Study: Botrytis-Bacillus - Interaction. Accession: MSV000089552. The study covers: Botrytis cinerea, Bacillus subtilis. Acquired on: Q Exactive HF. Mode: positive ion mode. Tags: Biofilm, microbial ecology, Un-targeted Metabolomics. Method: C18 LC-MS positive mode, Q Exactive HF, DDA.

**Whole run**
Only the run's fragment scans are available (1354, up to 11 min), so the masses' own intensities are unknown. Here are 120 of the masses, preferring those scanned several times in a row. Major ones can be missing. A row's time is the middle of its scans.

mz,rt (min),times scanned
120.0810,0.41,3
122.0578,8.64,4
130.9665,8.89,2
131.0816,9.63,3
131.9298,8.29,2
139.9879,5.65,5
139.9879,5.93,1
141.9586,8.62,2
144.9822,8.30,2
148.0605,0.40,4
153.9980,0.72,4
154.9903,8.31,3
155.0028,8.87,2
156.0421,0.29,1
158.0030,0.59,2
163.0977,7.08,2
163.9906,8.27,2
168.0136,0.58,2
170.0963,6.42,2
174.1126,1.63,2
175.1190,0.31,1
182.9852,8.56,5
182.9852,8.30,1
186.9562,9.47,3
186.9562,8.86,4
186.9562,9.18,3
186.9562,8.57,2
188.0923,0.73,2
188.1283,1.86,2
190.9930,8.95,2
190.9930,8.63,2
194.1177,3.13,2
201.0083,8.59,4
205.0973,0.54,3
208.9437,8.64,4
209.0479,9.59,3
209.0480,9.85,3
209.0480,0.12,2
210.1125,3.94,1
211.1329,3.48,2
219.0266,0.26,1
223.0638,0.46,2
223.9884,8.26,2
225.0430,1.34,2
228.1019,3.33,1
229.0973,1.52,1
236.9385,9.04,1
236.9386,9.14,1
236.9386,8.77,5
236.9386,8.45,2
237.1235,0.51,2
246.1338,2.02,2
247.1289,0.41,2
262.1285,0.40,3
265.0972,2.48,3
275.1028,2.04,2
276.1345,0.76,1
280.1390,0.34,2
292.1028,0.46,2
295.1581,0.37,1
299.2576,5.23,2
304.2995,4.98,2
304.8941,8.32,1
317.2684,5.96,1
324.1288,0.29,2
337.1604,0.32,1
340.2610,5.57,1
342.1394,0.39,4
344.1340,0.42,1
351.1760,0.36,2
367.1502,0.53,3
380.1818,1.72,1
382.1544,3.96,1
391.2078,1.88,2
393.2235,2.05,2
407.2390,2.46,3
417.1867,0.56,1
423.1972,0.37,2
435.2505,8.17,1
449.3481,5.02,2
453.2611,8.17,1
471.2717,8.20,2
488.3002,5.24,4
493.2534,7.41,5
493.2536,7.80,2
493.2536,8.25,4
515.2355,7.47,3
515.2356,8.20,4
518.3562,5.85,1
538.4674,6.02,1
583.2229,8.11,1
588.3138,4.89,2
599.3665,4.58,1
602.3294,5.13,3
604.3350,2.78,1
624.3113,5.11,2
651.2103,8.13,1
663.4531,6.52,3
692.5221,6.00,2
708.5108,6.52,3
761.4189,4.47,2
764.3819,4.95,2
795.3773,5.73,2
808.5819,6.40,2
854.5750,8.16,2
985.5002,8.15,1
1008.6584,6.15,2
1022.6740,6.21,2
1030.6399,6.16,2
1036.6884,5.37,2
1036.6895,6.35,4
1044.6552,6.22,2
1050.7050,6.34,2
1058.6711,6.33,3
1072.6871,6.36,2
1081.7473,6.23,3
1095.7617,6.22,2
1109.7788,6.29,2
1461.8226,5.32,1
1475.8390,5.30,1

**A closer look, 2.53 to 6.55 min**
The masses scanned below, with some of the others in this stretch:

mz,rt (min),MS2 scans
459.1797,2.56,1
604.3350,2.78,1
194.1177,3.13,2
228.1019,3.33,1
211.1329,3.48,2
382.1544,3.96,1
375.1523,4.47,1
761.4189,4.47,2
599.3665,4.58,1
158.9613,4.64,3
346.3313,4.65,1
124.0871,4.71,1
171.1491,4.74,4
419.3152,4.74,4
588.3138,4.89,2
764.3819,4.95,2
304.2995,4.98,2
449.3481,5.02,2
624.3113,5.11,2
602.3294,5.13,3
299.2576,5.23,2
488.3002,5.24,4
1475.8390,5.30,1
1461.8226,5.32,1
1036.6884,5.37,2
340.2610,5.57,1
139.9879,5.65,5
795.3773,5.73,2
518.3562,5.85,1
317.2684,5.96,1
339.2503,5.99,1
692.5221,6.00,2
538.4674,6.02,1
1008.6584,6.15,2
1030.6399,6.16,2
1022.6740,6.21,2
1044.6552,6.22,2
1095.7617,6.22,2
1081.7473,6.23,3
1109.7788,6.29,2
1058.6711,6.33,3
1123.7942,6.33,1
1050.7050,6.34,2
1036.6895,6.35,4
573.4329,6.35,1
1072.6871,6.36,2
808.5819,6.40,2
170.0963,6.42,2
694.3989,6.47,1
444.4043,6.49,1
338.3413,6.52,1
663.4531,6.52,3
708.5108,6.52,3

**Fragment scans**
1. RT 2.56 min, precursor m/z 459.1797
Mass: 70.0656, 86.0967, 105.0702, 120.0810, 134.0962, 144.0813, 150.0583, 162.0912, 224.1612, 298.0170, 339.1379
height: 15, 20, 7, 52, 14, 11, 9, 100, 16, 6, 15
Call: Low-mass fragments fit 144.0813 C10H10N+, 134.0962 C9H12N+, 120.0810 C8H10N+, 105.0702 C8H9+, 86.0967 C5H12N+, 70.0656 C4H8N+.

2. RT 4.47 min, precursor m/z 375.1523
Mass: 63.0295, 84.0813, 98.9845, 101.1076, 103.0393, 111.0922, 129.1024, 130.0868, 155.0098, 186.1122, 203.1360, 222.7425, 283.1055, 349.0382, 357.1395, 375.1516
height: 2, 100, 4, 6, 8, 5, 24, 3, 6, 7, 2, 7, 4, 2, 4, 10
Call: Candidate ion formulas, none certain: C17H24N2NaO6+, score 0.55. If right, neutral C17H24N2O6, [M+Na]+. If C17H24N2NaO6+: peaks explained: 186.1122 C9H16NO3+, 129.1024 C6H13N2O+, 111.0922 C6H11N2+, 103.0393 C4H7O3+, 101.1076 C5H13N2+, 84.0813 C5H10N+.

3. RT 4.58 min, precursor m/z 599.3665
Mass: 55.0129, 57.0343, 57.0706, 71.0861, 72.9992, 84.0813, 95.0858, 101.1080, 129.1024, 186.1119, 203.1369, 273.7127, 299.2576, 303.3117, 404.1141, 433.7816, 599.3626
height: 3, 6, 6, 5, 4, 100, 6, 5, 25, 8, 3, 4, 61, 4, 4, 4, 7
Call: Best ion formula, uncertain: C34H51N2O7+. This ion alone may not settle the call.
Fragment ions:
m/z 57.0343 C3H5O+
m/z 57.0706 C4H9+
m/z 71.0861 C5H11+
m/z 84.0813 C5H10N+
m/z 95.0858 C7H11+
m/z 101.1080 C5H13N2+
m/z 129.1024 C6H13N2O+
m/z 186.1119 C9H16NO3+
m/z 299.2576 C18H35O3+

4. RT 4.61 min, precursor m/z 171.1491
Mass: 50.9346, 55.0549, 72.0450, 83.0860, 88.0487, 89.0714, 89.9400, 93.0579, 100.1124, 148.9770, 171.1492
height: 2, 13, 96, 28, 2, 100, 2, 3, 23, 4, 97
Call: Ion C9H19N2O+, likely [M+H]+ of C9H18N2O; structure open.
Fragment ions:
m/z 55.0549 C4H7+
m/z 72.0450 C3H6NO+ (loss of C6H13N)
m/z 83.0860 C6H11+ (loss of C3H8N2O)
m/z 89.0714 C3H9N2O+ (loss of C6H10)
m/z 100.1124 C6H14N+ (loss of C3H5NO)
m/z 171.1492 precursor
Candidates for C9H18N2O [M+H]+, with the chance of each:
3-Cyclohexyl-1,1-dimethylurea, CN(C)C(=O)NC1CCCCC1 (0.28)
not listed (0.72)

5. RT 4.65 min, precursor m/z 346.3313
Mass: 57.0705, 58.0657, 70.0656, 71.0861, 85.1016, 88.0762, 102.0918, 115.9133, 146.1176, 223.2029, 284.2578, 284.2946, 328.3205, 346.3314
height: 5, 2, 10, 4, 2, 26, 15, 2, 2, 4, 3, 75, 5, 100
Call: [M+H]+ of C20H43NO3; a weak lead is 2-[2-(2-hydroxyethoxy)ethyl-tetradecylamino]ethanol, CCCCCCCCCCCCCCN(CCO)CCOCCO or something close to it.
Fragment ions:
m/z 57.0705 C4H9+
m/z 70.0656 C4H8N+
m/z 71.0861 C5H11+
m/z 88.0762 C4H10NO+
m/z 102.0918 C5H12NO+
m/z 284.2946 C18H38NO+ (loss of C2H6O2)
m/z 328.3205 C20H42NO2+ (loss of H2O)
m/z 346.3314 precursor

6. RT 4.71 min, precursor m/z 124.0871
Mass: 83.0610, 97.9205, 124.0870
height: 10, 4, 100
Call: Composition C6H10N3+; not identified further. This scan alone may not settle the call.
Fragment ions:
m/z 83.0610 C4H7N2+ (loss of C2H3N)
m/z 124.0870 precursor

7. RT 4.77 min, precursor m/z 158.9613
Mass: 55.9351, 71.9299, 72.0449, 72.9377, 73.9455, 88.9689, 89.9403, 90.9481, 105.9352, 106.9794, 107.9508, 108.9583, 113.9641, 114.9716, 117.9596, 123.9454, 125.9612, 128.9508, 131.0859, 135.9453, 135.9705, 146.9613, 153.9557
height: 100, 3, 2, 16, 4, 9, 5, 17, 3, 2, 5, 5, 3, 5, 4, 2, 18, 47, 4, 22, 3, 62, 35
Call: Reads as inorganic or metal-containing ion.

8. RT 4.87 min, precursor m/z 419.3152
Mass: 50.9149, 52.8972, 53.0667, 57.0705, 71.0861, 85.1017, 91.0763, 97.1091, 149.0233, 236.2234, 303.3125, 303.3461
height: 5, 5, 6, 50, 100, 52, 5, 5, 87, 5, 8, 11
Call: Ion C26H43O4+, likely [M+H]+ of C26H42O4; structure open.
Fragment ions:
m/z 57.0705 C4H9+
m/z 71.0861 C5H11+
m/z 85.1017 C6H13+
m/z 91.0763 C4H11O2+
m/z 149.0233 C8H5O3+

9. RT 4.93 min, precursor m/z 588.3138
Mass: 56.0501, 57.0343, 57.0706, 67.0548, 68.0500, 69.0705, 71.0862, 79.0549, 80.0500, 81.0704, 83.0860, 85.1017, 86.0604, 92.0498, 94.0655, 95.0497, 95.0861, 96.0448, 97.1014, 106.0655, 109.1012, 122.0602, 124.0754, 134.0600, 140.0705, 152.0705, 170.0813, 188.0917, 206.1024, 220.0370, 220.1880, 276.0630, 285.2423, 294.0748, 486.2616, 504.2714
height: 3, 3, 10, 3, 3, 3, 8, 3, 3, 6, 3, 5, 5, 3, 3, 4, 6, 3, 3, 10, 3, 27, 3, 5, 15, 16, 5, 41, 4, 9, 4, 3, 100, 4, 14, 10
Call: Best ion formula, uncertain: C25H51NO12P+.
Fragment ions:
m/z 57.0706 C4H9+
m/z 71.0862 C5H11+
m/z 81.0704 C6H9+
m/z 85.1017 C6H13+
m/z 86.0604 C4H8NO+
m/z 95.0861 C7H11+
m/z 106.0655 C7H8N+
m/z 122.0602 C7H8NO+
m/z 134.0600 C8H8NO+
m/z 140.0705 C7H10NO2+
m/z 152.0705 C8H10NO2+
m/z 170.0813 C8H12NO3+
m/z 188.0917 C8H14NO4+
m/z 206.1024 C8H16NO5+
m/z 220.0370 C7H11NO5P+
m/z 285.2423 C17H33O3+
m/z 486.2616 C24H41NO7P+
m/z 504.2714 C24H43NO8P+

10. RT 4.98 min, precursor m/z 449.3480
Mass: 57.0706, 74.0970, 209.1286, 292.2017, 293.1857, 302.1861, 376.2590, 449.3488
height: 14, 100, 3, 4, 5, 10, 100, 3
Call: Candidate ion formulas, none certain: C25H45N4O3+, score 0.63. If right, neutral C25H44N4O3, [M+H]+. If C25H45N4O3+: peaks explained: 376.2590 C21H34N3O3+, 293.1857 C16H25N2O3+, 292.2017 C16H26N3O2+, 74.0970 C4H12N+, 57.0706 C4H9+.

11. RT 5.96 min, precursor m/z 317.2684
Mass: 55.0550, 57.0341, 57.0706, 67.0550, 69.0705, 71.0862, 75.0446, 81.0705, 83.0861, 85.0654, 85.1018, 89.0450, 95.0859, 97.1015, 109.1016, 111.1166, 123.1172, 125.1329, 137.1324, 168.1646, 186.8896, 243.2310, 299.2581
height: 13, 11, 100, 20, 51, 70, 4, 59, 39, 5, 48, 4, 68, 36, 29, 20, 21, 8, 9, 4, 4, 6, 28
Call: Lipid MG 15:0 (C18H36O4, [M+H]+); chains and positions are not fixed.
Fragment ions:
m/z 55.0550 C4H7+
m/z 57.0341 C3H5O+
m/z 57.0706 C4H9+
m/z 67.0550 C5H7+
m/z 69.0705 C5H9+
m/z 71.0862 C5H11+
m/z 75.0446 C3H7O2+
m/z 81.0705 C6H9+
m/z 83.0861 C6H11+
m/z 85.0654 C5H9O+
m/z 85.1018 C6H13+
m/z 95.0859 C7H11+
m/z 97.1015 C7H13+
m/z 109.1016 C8H13+
m/z 111.1166 C8H15+
m/z 123.1172 C9H15+
m/z 125.1329 C9H17+
m/z 137.1324 C10H17+
m/z 299.2581 C18H35O3+ (loss of H2O)

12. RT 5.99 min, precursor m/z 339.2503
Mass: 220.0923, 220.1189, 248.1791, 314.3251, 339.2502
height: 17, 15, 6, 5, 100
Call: Comes out with scan 11, and the two masses fit one molecule, C18H36O4, as [M+H]+ there and [M+Na]+ here. That would make the ion C18H36NaO4+.

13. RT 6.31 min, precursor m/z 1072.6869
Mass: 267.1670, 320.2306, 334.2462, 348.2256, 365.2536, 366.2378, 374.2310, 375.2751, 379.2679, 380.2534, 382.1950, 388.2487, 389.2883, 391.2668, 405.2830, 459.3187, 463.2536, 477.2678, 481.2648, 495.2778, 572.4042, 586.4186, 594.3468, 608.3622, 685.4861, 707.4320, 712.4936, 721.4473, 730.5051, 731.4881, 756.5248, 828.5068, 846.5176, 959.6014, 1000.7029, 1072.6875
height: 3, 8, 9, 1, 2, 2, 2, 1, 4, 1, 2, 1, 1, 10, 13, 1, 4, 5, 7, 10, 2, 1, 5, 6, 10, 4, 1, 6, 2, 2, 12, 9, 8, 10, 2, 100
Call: Likely Surfactin D, CC(C)CCCCCCCCCCC1CC(=O)NC(CCC(=O)O)C(=O)NC(CC(C)C)C(=O)NC(CC(C)C)C(=O)NC(C(C)C)C(=O)NC(CC(=O)O)C(=O)NC(CC(C)C)C(=O)NC(CC(C)C)C(=O)O1 or a close isomer (C54H95N7O13, [M+Na]+). Class: Peptidomimetics.
Fragment ions:
m/z 267.1670 C9H23N4O5+
m/z 391.2668 C16H35N6O5+
m/z 1000.7029 C52H95N7NaO10+ (loss of C2O3)
m/z 1072.6875 precursor
Candidates for C54H95N7O13 [M+Na]+, with the chance of each:
Surfactin D, CC(C)CCCCCCCCCCC1CC(=O)NC(CCC(=O)O)C(=O)NC(CC(C)C)C(=O)NC(CC(C)C)C(=O)NC(C(C)C)C(=O)NC(CC(=O)O)C(=O)NC(CC(C)C)C(=O)NC(CC(C)C)C(=O)O1 (0.32)
CCC(C)CCCCCCCCC1CC(=O)NC(CCC(=O)OC)C(=O)NC(CC(C)C)C(=O)NC(CC(C)C)C(=O)NC(C(C)C)C(=O)NC(CC(=O)O)C(=O)NC(CC(C)C)C(=O)NC(CC(C)C)C(=O)O1 (0.09)
CCCC1NC(=O)C(CCC(=O)O)NC(=O)CC(CCCCCCCCCCCC(C)C)OC(=O)C(C(C)C)NC(=O)C(CC(C)C)NC(=O)C(CC(=O)O)NC(=O)C(CC(C)C)NC(=O)C(CC(C)C)NC1=O (0.07)
CCC(C)C1NC(=O)C(CC(C)C)NC(=O)C(CC(=O)O)NC(=O)C(C(C)C)NC(=O)C(CC(C)C)NC(=O)C(CC(C)C)NC(=O)C(CCC(=O)O)NC(=O)CC(CCCCCCCCCCC(C)C)OC1=O (in silico) (0.04)
CCC(C)CCCCCCCCC1CC(=O)NC(CCC(=O)OC)C(=O)NC(CC(C)C)C(=O)NC(CC(C)C)C(=O)NC(C(C)C)C(=O)NC(CC(=O)O)C(=O)NC(CC(C)C)C(=O)NC(C(C)CC)C(=O)O1 (0.04)
not listed (0.44)

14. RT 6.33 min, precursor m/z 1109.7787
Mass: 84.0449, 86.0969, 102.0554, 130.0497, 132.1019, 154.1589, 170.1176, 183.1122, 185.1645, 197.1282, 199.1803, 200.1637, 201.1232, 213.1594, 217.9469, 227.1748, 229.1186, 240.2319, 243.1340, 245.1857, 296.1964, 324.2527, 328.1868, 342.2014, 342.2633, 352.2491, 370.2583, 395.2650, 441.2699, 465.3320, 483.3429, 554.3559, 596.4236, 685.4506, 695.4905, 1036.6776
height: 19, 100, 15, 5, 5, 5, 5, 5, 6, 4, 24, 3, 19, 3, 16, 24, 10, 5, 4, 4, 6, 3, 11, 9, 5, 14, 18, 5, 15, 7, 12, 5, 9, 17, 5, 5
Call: Ion C57H105N8O13+, likely [M+NH4]+ of C57H101N7O13; structure open. Class: Peptidomimetics.
Fragment ions:
m/z 84.0449 C4H6NO+
m/z 86.0969 C5H12N+
m/z 102.0554 C4H8NO2+
m/z 130.0497 C5H8NO3+
m/z 132.1019 C6H14NO2+
m/z 154.1589 C10H20N+
m/z 170.1176 C9H16NO2+
m/z 185.1645 C10H21N2O+
m/z 199.1803 C11H23N2O+
m/z 201.1232 C9H17N2O3+
m/z 229.1186 C10H17N2O4+
m/z 240.2319 C15H30NO+
m/z 245.1857 C12H25N2O3+
m/z 328.1868 C15H26N3O5+

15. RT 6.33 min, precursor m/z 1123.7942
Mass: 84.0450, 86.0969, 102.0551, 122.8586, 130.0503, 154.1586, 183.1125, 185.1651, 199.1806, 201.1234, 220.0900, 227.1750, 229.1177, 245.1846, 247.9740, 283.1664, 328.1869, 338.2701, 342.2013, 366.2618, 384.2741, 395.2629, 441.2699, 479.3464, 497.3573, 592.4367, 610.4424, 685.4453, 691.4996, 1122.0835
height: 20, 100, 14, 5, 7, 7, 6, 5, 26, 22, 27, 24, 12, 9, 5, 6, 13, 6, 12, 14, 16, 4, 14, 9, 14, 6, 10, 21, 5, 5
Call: Ion C58H107N8O13+, likely [M+NH4]+ of C58H103N7O13; structure open.
Fragment ions:
m/z 84.0450 C4H6NO+
m/z 86.0969 C5H12N+
m/z 102.0551 C4H8NO2+
m/z 130.0503 C5H8NO3+
m/z 154.1586 C10H20N+
m/z 183.1125 C9H15N2O2+
m/z 185.1651 C10H21N2O+
m/z 199.1806 C11H23N2O+
m/z 201.1234 C9H17N2O3+
m/z 227.1750 C12H23N2O2+
m/z 229.1177 C8H15N5O3+•
m/z 245.1846 C8H21N8O+
m/z 328.1869 C15H26N3O5+
m/z 338.2701 C20H36NO3+
m/z 395.2629 C15H35N6O6+

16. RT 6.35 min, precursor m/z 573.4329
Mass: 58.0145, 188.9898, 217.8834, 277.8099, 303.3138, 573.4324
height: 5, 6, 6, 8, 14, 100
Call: Composition C30H62NaO8+; not identified further. This ion alone may not settle the call.

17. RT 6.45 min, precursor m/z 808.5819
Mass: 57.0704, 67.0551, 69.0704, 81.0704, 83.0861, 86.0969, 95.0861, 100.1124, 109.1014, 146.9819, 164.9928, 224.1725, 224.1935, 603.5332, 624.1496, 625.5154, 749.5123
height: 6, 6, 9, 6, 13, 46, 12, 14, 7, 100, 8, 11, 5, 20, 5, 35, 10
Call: Best ion formula, uncertain: C44H84NNaO8P+. Class: Glycerophospholipids.
Fragment ions:
m/z 57.0704 C4H9+
m/z 67.0551 C5H7+
m/z 69.0704 C5H9+
m/z 81.0704 C6H9+
m/z 83.0861 C6H11+
m/z 86.0969 C5H12N+
m/z 95.0861 C7H11+
m/z 100.1124 C6H14N+
m/z 109.1014 C8H13+
m/z 146.9819 C2H5NaO4P+
m/z 164.9928 C2H7NaO5P+
m/z 603.5332 C37H72NaO4+
m/z 749.5123 C41H75NaO8P+ (loss of C3H9N)

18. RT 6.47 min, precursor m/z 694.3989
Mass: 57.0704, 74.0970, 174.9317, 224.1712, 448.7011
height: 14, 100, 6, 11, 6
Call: Low-mass fragments fit 74.0970 C4H12N+, 57.0704 C4H9+.

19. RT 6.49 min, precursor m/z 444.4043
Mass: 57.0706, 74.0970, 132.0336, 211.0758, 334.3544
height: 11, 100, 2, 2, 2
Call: Composition C26H54NO4+; not identified further. This scan alone may not settle the call.
Fragment ions:
m/z 57.0706 C4H9+
m/z 74.0970 C4H12N+
Candidates for C26H53NO4 [M+H]+, with the chance of each:
(1-hydroxy-3-octadecoxypropan-2-yl) N-butylcarbamate, CCCCCCCCCCCCCCCCCCOCC(CO)OC(=O)NCCCC (0.12)
not listed (0.88)

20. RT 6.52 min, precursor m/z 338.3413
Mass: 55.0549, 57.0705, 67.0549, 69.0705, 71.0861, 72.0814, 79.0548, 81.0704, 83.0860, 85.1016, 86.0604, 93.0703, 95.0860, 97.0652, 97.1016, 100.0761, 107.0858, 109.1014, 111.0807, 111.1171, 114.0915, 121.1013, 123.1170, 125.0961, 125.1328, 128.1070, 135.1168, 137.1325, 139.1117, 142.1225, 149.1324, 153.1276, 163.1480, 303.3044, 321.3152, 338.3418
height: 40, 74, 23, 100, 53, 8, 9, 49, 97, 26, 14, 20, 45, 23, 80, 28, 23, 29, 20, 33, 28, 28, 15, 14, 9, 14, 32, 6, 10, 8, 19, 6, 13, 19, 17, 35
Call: Ion C22H44NO+, likely [M+H]+ of C22H43NO; structure open. Class: Fatty Acyls.
Fragment ions:
m/z 55.0549 C4H7+
m/z 57.0705 C4H9+
m/z 67.0549 C5H7+
m/z 69.0705 C5H9+
m/z 71.0861 C5H11+
m/z 72.0814 C4H10N+
m/z 79.0548 C6H7+
m/z 81.0704 C6H9+
m/z 83.0860 C6H11+
m/z 85.1016 C6H13+
m/z 86.0604 C4H8NO+
m/z 93.0703 C7H9+
m/z 95.0860 C7H11+
m/z 97.0652 C6H9O+
m/z 97.1016 C7H13+
m/z 100.0761 C5H10NO+
m/z 107.0858 C8H11+
m/z 109.1014 C8H13+
m/z 111.0807 C7H11O+
m/z 111.1171 C8H15+
m/z 114.0915 C6H12NO+
m/z 121.1013 C9H13+
m/z 123.1170 C9H15+
m/z 125.0961 C8H13O+
m/z 125.1328 C9H17+
m/z 128.1070 C7H14NO+
m/z 135.1168 C10H15+
m/z 137.1325 C10H17+
m/z 139.1117 C9H15O+
m/z 142.1225 C8H16NO+
m/z 149.1324 C11H17+
m/z 153.1276 C10H17O+
m/z 163.1480 C12H19+
m/z 303.3044 C22H39+ (loss of H2O + NH3)
m/z 321.3152 C22H41O+ (loss of NH3)
m/z 338.3418 precursor

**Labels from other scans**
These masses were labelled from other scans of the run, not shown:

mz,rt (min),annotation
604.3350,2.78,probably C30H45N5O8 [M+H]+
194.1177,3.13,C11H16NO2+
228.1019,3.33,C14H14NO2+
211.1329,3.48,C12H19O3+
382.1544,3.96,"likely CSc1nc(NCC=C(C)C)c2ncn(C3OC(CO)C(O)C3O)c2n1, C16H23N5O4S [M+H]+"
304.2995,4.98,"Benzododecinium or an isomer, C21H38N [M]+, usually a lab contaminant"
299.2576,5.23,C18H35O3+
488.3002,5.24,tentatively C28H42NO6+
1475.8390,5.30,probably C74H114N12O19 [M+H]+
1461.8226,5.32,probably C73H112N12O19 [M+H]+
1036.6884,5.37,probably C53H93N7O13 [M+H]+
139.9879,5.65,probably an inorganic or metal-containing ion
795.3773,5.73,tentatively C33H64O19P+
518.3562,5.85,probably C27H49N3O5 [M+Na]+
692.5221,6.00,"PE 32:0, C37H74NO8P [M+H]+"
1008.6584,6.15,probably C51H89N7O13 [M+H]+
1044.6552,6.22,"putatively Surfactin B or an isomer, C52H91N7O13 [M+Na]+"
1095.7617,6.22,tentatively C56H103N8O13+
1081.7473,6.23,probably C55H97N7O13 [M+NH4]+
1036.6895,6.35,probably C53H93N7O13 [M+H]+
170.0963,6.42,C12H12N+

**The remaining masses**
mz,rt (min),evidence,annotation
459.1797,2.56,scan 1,unassigned
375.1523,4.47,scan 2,unassigned
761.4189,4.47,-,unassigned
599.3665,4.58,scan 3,tentatively C34H51N2O7+
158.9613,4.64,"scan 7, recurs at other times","probably an inorganic or metal-containing ion (perhaps background, or a peak's tail)"
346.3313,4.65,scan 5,"tentatively 2-[2-(2-hydroxyethoxy)ethyl-tetradecylamino]ethanol or an isomer, C20H43NO3 [M+H]+, usually a lab contaminant"
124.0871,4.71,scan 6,probably C6H10N3+
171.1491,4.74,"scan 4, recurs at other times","probably C9H18N2O [M+H]+ (perhaps background, or a peak's tail)"
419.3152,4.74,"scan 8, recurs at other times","probably C26H42O4 [M+H]+ (perhaps background, or a peak's tail)"
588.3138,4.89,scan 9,tentatively C25H51NO12P+
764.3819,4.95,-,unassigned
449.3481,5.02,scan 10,unassigned
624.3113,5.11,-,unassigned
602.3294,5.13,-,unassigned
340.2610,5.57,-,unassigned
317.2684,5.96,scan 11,"MG 15:0, C18H36O4 [M+H]+"
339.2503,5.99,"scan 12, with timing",probably [M+Na]+ of the molecule that gives 317.2684 (MG 15:0)
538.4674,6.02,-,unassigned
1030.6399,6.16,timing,probably [M+Na]+ of the molecule that gives 1008.6584 (C51H89N7O13)
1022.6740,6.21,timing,probably [M+H]+ of the molecule that gives 1044.6552 (putatively Surfactin B or an isomer)
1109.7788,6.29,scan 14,probably C57H101N7O13 [M+NH4]+
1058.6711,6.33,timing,probably [M+Na]+ of the molecule that gives 1036.6895 (C53H93N7O13)
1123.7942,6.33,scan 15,probably C58H103N7O13 [M+NH4]+
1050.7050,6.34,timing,probably [M+H]+ of the molecule that gives 1072.6871 (likely Surfactin D or an isomer)
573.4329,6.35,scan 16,probably C30H62NaO8+
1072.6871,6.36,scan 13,"likely Surfactin D or an isomer, C54H95N7O13 [M+Na]+"
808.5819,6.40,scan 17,tentatively C44H84NNaO8P+
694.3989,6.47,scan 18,unassigned
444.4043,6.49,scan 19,probably C26H54NO4+
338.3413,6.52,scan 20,probably C22H43NO [M+H]+
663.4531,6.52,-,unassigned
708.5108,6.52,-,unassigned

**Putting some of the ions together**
- At 5.96 min, 2 masses probably come from one molecule, MG 15:0 (C18H36O4): 317.2684 [M+H]+ and 339.2503 [M+Na]+.
- At 6.15 min, 2 masses probably come from one molecule, C51H89N7O13: 1008.6584 [M+H]+ and 1030.6399 [M+Na]+.
- At 6.22 min, 2 masses probably come from one molecule, putatively Surfactin B or an isomer (C52H91N7O13): 1044.6552 [M+Na]+ and 1022.6740 [M+H]+.
- At 6.35 min, 2 masses probably come from one molecule, C53H93N7O13: 1036.6895 [M+H]+ and 1058.6711 [M+Na]+.
- At 6.36 min, 2 masses probably come from one molecule, likely Surfactin D or an isomer (C54H95N7O13): 1072.6871 [M+Na]+ and 1050.7050 [M+H]+.